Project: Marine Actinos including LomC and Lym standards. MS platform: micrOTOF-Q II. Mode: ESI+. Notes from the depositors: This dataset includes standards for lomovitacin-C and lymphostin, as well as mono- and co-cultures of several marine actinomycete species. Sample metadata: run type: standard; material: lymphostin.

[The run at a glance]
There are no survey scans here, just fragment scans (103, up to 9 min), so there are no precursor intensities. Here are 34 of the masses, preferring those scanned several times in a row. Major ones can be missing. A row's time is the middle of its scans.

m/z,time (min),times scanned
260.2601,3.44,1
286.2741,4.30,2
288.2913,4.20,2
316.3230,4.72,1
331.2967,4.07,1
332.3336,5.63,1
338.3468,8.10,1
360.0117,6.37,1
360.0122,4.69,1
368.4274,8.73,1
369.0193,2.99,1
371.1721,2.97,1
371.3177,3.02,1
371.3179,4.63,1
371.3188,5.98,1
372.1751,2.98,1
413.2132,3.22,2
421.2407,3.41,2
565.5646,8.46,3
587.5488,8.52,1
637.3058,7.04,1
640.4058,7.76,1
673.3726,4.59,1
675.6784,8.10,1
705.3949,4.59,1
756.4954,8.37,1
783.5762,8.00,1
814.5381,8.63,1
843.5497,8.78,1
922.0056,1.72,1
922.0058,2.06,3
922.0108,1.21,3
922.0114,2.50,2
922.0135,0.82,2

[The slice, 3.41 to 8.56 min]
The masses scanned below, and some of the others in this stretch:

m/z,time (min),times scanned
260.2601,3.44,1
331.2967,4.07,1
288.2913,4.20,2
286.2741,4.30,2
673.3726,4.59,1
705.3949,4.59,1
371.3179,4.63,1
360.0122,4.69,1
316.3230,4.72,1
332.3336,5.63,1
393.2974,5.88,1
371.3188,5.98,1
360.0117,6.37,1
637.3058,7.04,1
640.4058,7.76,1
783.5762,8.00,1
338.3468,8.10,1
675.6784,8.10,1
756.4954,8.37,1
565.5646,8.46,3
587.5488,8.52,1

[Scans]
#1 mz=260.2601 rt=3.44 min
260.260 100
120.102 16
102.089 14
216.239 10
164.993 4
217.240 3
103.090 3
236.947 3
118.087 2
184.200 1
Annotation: Fragments with one fitting formula: 120.102 C5H14NO2+, 118.087 C5H12NO2+.

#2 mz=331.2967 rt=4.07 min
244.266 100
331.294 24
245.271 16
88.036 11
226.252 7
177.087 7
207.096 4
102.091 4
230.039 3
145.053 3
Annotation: Candidate ion formulas, none certain: C18H39N2O3+ 0.24.

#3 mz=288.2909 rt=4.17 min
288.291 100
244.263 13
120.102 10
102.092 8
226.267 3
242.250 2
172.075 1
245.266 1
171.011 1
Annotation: Tentatively dodecyl-bis(2-hydroxyethyl)-methylazanium, CCCCCCCCCCCC[N+](C)(CCO)CCO or a related isomer (C17H38NO2, [M]+). (p = 0.53)

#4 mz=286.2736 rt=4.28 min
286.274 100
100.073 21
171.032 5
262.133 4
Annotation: Tentative composition C17H36NO2+. This scan alone may not settle the call.

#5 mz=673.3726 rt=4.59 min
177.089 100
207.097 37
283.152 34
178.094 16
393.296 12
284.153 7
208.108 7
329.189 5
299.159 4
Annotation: Candidate ion formulas, none certain: C41H50N2NaO5+ 0.10.

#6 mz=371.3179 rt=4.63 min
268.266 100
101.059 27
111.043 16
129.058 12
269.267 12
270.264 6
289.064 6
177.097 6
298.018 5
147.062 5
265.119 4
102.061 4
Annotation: Tentative composition C22H43O4+. The call may need more than this one scan. Some main peaks are unassigned, so the spectrum may be mixed.

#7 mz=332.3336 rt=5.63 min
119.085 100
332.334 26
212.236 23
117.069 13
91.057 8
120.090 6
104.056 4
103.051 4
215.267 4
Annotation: Tentatively dodecyl-[(4-ethylphenyl)methyl]-dimethylazanium, CCCCCCCCCCCC[N+](C)(C)Cc1ccc(CC)cc1 or a related isomer (C23H42N, [M]+). (p = 0.59)

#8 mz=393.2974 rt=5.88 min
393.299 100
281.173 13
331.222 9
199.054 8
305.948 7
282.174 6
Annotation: Tentatively Di(2-ethylhexyl) adipate, CCCCC(CC)COC(=O)CCCCC(=O)OCC(CC)CCCC or a related isomer (C22H42O4, [M+Na]+). (p = 0.52).
Structure candidates for C22H42O4 [M+Na]+, most likely first:
48% Di(2-ethylhexyl) adipate, CCCCC(CC)COC(=O)CCCCC(=O)OCC(CC)CCCC
52% something else

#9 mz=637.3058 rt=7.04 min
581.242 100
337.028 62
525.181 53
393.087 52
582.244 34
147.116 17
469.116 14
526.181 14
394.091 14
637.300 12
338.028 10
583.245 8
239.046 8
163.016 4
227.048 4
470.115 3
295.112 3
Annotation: Peaks explained: 581.242 C29H43O8P2+, 525.181 C25H35O8P2+, 393.087 C15H23O8P2+. Tentative composition C33H51O8P2+. (p = 0.58).
Structure candidates for C33H50O8P2 [M+H]+, most likely first:
47% CC(C)(C)c1ccc(OP2(=O)OCC3(CO2)COP(=O)(Oc2ccc(C(C)(C)C)cc2C(C)(C)C)OC3)c(C(C)(C)C)c1
53% something else

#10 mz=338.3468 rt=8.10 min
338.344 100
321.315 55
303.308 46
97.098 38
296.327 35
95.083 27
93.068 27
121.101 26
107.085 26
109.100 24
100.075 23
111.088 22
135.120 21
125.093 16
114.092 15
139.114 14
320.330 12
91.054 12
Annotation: Fragment formulas: 321.315 C22H41O+, 303.308 C22H39+. Tentative composition C22H44NO+. (p = 0.85)

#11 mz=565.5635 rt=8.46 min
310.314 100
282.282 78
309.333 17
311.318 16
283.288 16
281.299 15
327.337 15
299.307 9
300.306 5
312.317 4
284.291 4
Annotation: Assigned ions: 310.314 C20H40NO+, 282.282 C18H36NO+, 281.299 C18H37N2+. [M+H]+ of C36H72N2O2; probably N-[2-(hexadecanoylamino)ethyl]octadecanamide, CCCCCCCCCCCCCCCCCC(=O)NCCNC(=O)CCCCCCCCCCCCCCC or a near isomer. (p = 0.73)

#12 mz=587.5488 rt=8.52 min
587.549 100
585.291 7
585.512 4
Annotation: Appears at about the same time as scan 11, and the two masses fit one molecule, C36H72N2O2, as [M+H]+ there and [M+Na]+ here. That would make the ion C36H72N2NaO2+.

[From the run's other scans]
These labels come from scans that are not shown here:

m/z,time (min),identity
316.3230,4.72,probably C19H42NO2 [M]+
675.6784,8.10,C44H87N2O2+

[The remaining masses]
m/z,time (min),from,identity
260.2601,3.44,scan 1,unknown
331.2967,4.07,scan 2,unknown
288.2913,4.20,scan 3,"tentatively dodecyl-bis(2-hydroxyethyl)-methylazanium or an isomer, C17H38NO2 [M]+, usually a lab contaminant"
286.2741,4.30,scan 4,tentatively C17H36NO2+
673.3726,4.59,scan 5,unknown
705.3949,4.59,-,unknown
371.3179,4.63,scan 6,tentatively C22H43O4+ (the spectrum may be mixed)
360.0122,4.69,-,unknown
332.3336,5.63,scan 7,"tentatively dodecyl-[(4-ethylphenyl)methyl]-dimethylazanium or an isomer, C23H42N [M]+, usually a lab contaminant"
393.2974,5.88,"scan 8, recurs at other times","tentatively Di(2-ethylhexyl) adipate or an isomer, C22H42O4 [M+Na]+, usually a lab contaminant (perhaps background, or a peak's tail)"
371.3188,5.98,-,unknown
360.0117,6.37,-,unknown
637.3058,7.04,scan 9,tentatively C33H51O8P2+
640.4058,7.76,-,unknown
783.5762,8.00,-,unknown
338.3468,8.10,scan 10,tentatively C22H44NO+
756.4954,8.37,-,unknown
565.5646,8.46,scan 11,"likely N-[2-(hexadecanoylamino)ethyl]octadecanamide or an isomer, C36H72N2O2 [M+H]+, usually a lab contaminant"
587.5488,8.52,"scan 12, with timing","probably [M+Na]+ of the molecule that gives 565.5646 (likely N-[2-(hexadecanoylamino)ethyl]octadecanamide or an isomer), usually a lab contaminant"

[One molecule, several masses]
- At 8.46 min, 2 masses probably come from one molecule, likely N-[2-(hexadecanoylamino)ethyl]octadecanamide or an isomer (C36H72N2O2), usually a lab contaminant: 565.5646 [M+H]+ and 587.5488 [M+Na]+.